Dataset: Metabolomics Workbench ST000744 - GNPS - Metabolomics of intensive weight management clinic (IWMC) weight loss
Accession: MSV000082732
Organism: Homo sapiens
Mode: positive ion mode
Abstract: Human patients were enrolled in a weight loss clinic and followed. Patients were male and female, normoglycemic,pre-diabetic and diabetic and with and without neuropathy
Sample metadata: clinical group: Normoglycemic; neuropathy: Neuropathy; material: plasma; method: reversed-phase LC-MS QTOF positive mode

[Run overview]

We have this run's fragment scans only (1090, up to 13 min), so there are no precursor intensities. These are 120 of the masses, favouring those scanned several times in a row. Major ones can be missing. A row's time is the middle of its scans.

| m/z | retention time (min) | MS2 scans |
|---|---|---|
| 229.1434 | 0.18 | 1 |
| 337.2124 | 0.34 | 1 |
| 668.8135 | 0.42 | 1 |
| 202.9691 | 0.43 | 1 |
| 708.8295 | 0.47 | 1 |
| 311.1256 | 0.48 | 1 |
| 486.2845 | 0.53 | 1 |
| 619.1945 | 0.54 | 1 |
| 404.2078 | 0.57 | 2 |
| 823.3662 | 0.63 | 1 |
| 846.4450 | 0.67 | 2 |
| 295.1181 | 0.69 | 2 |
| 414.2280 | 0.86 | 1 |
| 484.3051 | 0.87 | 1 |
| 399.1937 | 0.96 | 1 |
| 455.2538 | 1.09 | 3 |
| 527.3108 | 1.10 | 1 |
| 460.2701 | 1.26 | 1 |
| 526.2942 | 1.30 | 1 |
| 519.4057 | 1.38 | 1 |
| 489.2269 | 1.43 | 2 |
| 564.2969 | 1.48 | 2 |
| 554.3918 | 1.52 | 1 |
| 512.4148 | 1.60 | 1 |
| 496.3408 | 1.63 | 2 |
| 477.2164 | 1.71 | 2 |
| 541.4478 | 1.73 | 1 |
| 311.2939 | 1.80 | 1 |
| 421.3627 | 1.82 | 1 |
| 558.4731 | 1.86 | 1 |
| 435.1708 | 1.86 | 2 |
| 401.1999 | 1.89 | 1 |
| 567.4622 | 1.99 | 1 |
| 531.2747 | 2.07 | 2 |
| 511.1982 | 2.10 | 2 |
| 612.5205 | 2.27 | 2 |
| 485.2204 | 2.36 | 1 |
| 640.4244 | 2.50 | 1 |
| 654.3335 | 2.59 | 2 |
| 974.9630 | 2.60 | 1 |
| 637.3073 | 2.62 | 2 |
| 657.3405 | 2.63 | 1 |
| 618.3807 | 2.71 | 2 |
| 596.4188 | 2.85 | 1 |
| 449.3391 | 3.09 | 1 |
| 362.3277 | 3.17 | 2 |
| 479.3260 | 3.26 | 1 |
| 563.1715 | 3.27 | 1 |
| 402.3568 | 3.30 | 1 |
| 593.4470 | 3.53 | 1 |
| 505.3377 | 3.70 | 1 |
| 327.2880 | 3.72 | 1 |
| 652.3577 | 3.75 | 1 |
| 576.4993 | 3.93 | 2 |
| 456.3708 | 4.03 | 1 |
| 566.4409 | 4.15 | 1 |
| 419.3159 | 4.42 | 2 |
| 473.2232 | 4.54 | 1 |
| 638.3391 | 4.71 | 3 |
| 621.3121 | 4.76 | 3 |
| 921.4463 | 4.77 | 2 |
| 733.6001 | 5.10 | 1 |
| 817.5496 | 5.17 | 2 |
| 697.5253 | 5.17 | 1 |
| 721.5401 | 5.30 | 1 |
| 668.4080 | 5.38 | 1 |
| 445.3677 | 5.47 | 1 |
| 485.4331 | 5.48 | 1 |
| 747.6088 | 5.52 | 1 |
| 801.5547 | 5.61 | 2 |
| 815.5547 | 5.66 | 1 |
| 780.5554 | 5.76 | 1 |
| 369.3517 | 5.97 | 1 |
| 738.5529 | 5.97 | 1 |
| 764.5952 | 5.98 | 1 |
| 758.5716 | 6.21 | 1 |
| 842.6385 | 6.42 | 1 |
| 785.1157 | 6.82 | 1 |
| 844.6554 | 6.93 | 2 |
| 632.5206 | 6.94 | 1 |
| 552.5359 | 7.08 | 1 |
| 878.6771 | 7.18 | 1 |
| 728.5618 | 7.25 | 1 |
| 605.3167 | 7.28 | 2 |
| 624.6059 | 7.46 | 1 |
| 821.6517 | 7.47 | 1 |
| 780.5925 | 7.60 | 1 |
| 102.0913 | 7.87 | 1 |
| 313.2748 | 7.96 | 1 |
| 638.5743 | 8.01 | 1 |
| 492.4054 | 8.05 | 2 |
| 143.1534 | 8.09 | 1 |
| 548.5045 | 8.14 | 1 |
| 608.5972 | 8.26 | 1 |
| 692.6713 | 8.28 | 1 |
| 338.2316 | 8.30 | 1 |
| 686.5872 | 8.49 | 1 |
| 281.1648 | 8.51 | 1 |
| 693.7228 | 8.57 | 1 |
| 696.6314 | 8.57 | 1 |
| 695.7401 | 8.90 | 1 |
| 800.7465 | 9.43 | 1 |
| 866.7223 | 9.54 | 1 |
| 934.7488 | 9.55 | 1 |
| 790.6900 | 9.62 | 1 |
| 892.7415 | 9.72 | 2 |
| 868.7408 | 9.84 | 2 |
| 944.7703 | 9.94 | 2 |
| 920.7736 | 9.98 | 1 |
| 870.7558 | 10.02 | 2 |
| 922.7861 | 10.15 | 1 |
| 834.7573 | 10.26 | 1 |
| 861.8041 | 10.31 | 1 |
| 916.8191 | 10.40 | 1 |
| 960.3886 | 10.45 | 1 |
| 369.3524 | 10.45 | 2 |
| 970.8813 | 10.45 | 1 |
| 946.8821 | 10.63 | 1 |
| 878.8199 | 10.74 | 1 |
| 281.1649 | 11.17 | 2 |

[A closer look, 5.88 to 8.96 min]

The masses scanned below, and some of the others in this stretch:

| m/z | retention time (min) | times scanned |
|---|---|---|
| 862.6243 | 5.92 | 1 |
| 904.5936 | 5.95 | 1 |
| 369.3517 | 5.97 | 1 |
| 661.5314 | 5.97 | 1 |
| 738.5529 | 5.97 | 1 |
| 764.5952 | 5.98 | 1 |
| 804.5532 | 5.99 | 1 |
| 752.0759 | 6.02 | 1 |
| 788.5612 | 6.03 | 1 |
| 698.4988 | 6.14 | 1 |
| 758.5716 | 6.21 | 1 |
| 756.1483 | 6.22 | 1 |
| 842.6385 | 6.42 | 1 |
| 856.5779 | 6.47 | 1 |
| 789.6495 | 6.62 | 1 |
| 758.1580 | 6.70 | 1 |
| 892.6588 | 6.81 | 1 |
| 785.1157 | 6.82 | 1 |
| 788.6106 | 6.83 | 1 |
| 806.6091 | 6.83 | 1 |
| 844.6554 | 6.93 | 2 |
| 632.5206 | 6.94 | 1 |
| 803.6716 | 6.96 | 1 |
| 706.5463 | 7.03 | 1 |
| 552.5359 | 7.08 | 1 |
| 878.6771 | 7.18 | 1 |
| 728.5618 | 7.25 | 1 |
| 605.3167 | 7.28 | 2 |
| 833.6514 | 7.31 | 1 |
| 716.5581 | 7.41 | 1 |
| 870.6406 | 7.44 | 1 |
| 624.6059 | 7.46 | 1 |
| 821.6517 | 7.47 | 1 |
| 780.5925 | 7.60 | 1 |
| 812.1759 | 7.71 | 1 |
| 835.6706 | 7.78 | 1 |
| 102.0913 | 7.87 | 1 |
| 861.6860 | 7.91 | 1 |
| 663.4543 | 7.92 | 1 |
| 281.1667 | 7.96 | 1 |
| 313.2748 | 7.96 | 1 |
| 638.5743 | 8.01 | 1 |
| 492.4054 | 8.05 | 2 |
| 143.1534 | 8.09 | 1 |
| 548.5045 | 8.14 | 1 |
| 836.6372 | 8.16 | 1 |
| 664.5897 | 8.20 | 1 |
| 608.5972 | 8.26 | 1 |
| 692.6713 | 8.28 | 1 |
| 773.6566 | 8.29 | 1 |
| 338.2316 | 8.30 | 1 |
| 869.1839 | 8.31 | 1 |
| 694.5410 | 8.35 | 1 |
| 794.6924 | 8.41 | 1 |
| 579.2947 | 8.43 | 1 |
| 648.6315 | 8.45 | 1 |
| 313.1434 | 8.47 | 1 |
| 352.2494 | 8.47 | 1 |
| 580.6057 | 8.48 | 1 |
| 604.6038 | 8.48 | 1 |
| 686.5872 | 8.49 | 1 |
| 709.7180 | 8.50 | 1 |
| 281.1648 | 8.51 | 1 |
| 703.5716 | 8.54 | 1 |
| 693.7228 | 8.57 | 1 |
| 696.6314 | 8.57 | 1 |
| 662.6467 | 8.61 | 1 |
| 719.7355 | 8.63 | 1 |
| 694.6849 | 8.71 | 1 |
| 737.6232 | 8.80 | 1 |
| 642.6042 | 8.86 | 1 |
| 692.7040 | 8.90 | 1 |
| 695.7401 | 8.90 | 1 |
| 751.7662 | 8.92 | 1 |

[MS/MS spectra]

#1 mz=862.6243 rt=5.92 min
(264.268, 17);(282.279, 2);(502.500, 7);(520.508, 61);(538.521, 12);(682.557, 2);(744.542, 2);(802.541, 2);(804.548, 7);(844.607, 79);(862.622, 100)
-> A weak lead: Hex2Cer 34:1;O2, C46H87NO13, [M+H]+.
Fragment ions: 862.622 = precursor | 804.548 = C42H78NO13+ (loss of C4H10) | 538.521 = C34H68NO3+ | 520.508 = C34H66NO2+ | 502.500 = C34H64NO+ | 264.268 = C18H34N+

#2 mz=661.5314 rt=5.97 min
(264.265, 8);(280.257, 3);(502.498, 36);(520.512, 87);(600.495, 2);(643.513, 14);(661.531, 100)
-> Probably PE-Cer 34:1;O2, C36H73N2O6P, as [M+H]+.
Fragment ions: 661.531 = precursor | 643.513 = C36H72N2O5P+ (loss of H2O) | 502.498 = C34H64NO+

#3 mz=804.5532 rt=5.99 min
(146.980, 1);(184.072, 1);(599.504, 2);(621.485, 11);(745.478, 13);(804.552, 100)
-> C44H80NNaO8P+; most likely C44H80NO8P as [M+Na]+. No structure assigned.
Fragment ions: 804.552 = precursor | 745.478 = C41H71NaO8P+ (loss of C3H9N) | 599.504 = C39H67O4+ | 146.980 = C2H5NaO4P+

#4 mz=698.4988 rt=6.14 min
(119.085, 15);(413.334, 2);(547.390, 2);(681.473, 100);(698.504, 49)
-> Ion formula probably C42H68NO7+.
Fragment ions: 698.504 = precursor | 681.473 = C42H65O7+ (loss of NH3) | 119.085 = C9H11+
Ranked candidates for C42H64O7 [M+NH4]+: CCCCCCCCCCCCCCCCCC(=O)OCC(O)C1OC(c2ccc(C)c(C)c2)OC2COC(c3ccc(C)c(C)c3)OC21 (0.14) | not listed (0.86)

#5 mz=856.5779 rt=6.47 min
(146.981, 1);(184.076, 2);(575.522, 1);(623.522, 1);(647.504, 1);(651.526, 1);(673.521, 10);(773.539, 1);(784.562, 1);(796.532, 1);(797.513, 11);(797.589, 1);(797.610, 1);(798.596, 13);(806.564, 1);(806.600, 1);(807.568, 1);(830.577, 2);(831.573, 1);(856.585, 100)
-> Ion formula C48H84NNaO8P+; adduct and structure open.
Fragment ions: 856.585 = precursor | 830.577 = C47H84NaO8P+• | 797.513 = C45H75NaO8P+ (loss of C3H9N) | 773.539 = C44H79NaO7P+ (loss of C4H5NO) | 673.521 = C45H69O4+ | 647.504 = C43H67O4+ | 184.076 = C12H10NO+ | 146.981 = C2H5NaO4P+

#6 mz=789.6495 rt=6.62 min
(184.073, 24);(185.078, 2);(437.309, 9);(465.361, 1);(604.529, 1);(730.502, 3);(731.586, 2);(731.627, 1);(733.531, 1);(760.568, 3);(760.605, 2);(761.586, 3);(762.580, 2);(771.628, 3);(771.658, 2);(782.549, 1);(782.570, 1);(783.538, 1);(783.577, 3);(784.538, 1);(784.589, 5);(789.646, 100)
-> Ion formula probably C44H90N2O7P+.

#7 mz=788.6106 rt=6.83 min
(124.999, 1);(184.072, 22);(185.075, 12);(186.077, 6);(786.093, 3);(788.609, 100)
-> Ion formula C44H85NO8P+; adduct and structure open. What was isolated is the M+2 isotope of that ion.

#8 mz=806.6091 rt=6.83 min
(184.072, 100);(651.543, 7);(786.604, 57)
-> Ion formula probably C47H85NO7P+.
Fragment ions: 651.543 = C40H76O4P+ | 184.072 = C5H15NO4P+

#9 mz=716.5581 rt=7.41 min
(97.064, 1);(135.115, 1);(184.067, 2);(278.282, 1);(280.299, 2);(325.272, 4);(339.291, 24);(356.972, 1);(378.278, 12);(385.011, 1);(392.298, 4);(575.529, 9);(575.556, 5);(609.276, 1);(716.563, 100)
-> No formula scored well. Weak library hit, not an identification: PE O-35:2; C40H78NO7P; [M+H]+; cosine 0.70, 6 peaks.

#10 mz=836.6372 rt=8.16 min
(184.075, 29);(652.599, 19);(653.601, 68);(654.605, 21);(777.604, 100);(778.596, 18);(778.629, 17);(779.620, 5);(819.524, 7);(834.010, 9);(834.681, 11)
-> Probably HexCer 41:1;O2, C47H91NO8, as [M+K]+. This ion alone may not settle the call.
Fragment ions: 778.629 = C45H89KNO6+ (loss of C2H2O2) | 778.596 = C44H85KNO7+ (loss of C3H6O) | 777.604 = C45H86KO7+ (loss of C2H5NO) | 653.601 = C43H82KO+ | 184.075 = C12H10NO+

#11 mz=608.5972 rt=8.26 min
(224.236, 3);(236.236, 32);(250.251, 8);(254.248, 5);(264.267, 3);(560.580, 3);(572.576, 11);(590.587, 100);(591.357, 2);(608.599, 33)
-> A weak lead: Cer 39:1;O2, C39H77NO3, [M+H]+.
Fragment ions: 608.599 = precursor | 590.587 = C39H76NO2+ (loss of H2O) | 572.576 = C39H74NO+ (loss of 2 H2O) | 254.248 = C16H32NO+ | 250.251 = C17H32N+ | 236.236 = C16H30N+

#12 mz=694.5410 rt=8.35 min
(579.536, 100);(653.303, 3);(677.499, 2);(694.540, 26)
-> Candidate ion formulas, none certain: C44H72NO5+ 0.19. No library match.

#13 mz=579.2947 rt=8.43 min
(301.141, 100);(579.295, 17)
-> Ion formula probably C32H44NaO8+.

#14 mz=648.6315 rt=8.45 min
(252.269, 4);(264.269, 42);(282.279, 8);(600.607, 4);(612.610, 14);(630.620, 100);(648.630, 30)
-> Level 3: Cer 18:1;O2/24:1 | C42H81NO3 | [M+H]+.
Fragment ions: 648.630 = precursor | 630.620 = C42H80NO2+ (loss of H2O) | 612.610 = C42H78NO+ (loss of 2 H2O) | 282.279 = C18H36NO+ | 264.269 = C18H34N+ | 252.269 = C17H34N+

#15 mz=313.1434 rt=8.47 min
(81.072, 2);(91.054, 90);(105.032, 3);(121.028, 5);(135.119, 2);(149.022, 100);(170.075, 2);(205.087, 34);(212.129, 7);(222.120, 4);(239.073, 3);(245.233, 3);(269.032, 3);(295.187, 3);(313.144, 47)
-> [M+H]+ of C19H20O4; probably Benzyl butyl phthalate, CCCCOC(=O)c1ccccc1C(=O)OCc1ccccc1 or a near isomer.
Fragment ions: 313.144 = precursor | 205.087 = C12H13O3+ | 149.022 = C8H5O3+ | 121.028 = C7H5O2+ | 91.054 = C7H7+
Ranked candidates for C19H20O4 [M+H]+: Benzyl butyl phthalate, CCCCOC(=O)c1ccccc1C(=O)OCc1ccccc1 (0.45) | not listed (0.55)

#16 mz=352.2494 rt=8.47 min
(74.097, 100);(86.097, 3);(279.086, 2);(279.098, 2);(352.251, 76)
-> Ion formula probably C20H34NO4+. A better scan would help confirm this.
Fragment ions: 352.251 = precursor | 74.097 = C4H12N+

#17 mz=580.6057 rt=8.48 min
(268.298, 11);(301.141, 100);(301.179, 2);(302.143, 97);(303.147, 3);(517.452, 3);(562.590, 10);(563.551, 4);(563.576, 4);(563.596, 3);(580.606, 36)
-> C38H78NO2+; most likely C38H77NO2 as [M+H]+. No structure assigned. Much of the strong signal is not assigned to this ion.

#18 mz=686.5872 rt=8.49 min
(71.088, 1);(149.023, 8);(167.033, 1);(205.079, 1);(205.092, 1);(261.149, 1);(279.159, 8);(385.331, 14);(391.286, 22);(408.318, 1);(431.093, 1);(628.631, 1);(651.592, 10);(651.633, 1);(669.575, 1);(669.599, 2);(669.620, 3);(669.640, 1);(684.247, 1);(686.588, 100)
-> Elutes with scan 14, and together they fit one molecule, C42H81NO3, as [M+H]+ there and [M+K]+ here. That would make the ion C42H81KNO3+.

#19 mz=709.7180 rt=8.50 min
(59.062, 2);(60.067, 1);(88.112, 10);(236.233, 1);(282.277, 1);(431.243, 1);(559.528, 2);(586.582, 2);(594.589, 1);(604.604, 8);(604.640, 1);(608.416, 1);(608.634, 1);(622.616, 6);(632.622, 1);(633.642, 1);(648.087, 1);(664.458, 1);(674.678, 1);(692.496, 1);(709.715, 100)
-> Fragments with one fitting formula: 88.112 C5H14N+. Candidate ion formulas, none certain: C45H93N2O3+ 0.11. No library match.

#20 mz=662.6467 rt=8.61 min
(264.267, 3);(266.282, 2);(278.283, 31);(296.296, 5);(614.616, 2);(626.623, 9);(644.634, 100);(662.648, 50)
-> A weak lead: Cer 43:2;O2, C43H83NO3, [M+H]+.
Fragment ions: 662.648 = precursor | 644.634 = C43H82NO2+ (loss of H2O) | 626.623 = C43H80NO+ (loss of 2 H2O) | 296.296 = C19H38NO+ | 278.283 = C19H36N+

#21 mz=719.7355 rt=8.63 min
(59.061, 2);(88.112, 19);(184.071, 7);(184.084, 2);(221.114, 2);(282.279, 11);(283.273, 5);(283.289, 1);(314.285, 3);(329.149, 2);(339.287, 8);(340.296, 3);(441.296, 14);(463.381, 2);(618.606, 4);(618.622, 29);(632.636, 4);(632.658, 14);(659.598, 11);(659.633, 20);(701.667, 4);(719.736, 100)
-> Fragments with one fitting formula: 88.112 C5H14N+, 59.061 C2H7N2+. No formula scored well. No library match.

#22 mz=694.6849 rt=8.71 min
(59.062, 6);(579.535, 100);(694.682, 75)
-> Likely inorganic or metal-containing ion.

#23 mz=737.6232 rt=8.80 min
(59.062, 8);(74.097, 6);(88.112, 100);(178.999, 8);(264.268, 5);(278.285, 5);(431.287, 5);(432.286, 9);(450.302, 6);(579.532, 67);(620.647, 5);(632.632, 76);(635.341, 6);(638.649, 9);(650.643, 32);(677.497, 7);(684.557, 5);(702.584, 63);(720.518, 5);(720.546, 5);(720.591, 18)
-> Neutral losses: NH3 to 720.591, H2O + NH3 to 702.584. Fragments with one fitting formula: 88.112 C5H14N+. No formula scored well. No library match.

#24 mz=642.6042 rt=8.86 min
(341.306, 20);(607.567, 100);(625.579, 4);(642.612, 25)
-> Ion formula probably C39H80NO5+.
Fragment ions: 607.567 = C39H75O4+ (loss of H2O + NH3) | 341.306 = C21H41O3+

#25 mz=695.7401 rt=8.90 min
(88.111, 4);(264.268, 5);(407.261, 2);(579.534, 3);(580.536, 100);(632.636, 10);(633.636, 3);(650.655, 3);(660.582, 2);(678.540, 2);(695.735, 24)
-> Likely inorganic or metal-containing ion.

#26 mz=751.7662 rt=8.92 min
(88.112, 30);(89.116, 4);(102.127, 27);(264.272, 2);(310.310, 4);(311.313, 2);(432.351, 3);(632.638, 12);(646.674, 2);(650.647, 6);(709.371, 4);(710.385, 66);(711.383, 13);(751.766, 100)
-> Fragments with one fitting formula: 102.127 C6H16N+, 88.112 C5H14N+. No formula scored well. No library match.

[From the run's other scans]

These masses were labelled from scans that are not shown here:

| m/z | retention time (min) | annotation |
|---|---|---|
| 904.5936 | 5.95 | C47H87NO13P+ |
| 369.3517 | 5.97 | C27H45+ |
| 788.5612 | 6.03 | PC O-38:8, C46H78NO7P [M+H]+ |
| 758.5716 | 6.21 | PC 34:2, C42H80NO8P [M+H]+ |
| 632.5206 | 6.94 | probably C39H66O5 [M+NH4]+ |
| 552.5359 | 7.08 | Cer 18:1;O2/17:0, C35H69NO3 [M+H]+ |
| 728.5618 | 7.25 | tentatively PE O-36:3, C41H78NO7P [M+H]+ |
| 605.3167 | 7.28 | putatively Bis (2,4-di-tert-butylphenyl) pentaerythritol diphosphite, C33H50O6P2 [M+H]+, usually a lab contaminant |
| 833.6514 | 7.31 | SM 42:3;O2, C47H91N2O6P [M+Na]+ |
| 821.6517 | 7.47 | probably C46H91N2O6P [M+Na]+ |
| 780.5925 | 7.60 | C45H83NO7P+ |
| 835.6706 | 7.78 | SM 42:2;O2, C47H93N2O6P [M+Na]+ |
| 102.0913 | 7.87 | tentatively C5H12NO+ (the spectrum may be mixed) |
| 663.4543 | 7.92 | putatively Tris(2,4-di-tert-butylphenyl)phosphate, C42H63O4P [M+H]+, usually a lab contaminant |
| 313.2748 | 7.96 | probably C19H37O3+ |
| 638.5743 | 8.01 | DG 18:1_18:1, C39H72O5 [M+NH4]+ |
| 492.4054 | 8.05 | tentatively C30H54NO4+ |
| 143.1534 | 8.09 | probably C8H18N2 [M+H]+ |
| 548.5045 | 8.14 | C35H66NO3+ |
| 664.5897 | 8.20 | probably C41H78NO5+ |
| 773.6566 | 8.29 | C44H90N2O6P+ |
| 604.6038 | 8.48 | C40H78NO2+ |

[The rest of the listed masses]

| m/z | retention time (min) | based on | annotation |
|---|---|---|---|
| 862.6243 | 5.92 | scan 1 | tentatively Hex2Cer 34:1;O2, C46H87NO13 [M+H]+ |
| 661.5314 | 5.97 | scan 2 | likely PE-Cer 34:1;O2, C36H73N2O6P [M+H]+ |
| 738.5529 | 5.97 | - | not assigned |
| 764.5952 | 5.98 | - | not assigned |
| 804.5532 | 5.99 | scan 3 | probably C44H80NO8P [M+Na]+ |
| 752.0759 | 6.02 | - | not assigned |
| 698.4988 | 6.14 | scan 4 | tentatively C42H68NO7+ |
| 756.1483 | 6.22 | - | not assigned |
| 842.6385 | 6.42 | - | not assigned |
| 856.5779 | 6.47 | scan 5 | C48H84NNaO8P+ |
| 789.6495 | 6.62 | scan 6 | tentatively C44H90N2O7P+ |
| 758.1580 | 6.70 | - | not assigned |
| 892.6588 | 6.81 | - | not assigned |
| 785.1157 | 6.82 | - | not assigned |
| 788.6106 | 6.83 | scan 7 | perhaps an isotope peak of C44H85NO8P+ |
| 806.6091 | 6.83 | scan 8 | tentatively C47H85NO7P+ |
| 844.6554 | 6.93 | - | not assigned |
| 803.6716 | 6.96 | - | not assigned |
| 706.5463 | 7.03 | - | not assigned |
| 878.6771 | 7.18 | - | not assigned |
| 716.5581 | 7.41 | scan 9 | not assigned |
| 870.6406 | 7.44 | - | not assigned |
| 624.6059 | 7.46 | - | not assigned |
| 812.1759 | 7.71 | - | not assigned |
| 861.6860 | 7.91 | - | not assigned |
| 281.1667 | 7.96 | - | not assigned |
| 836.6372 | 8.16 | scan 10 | likely HexCer 41:1;O2, C47H91NO8 [M+K]+ |
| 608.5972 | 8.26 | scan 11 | tentatively Cer 39:1;O2, C39H77NO3 [M+H]+ |
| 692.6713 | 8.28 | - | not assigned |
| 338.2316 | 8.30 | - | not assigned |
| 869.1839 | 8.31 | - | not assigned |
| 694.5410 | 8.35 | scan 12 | not assigned |
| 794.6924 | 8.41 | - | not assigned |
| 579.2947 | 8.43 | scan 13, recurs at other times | tentatively C32H44NaO8+ (perhaps background, or a peak's tail) |
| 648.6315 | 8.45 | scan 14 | Cer 18:1;O2/24:1, C42H81NO3 [M+H]+ |
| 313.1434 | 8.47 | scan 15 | likely Benzyl butyl phthalate or an isomer, C19H20O4 [M+H]+, usually a lab contaminant |
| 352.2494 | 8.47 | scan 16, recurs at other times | tentatively C20H34NO4+ (perhaps background, or a peak's tail) |
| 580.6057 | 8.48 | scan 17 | probably C38H77NO2 [M+H]+ (the spectrum may be mixed) |
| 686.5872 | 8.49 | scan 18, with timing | probably [M+K]+ of the molecule that gives 648.6315 (Cer 18:1;O2/24:1) |
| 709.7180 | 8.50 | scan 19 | not assigned |
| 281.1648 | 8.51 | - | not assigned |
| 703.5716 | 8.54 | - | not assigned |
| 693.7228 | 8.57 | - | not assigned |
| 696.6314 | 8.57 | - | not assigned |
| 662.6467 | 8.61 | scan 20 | tentatively Cer 43:2;O2, C43H83NO3 [M+H]+ |
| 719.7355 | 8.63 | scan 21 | not assigned |
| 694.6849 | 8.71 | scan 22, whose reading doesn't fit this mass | not assigned |
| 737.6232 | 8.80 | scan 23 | not assigned |
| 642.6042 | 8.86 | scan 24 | tentatively C39H80NO5+ |
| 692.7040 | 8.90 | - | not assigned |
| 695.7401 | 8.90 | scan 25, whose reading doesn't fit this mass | not assigned |
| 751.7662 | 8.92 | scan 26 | not assigned |

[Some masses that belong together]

- At 8.45 min, 2 masses probably come from one molecule, Cer 18:1;O2/24:1 (C42H81NO3): 648.6315 [M+H]+ and 686.5872 [M+K]+.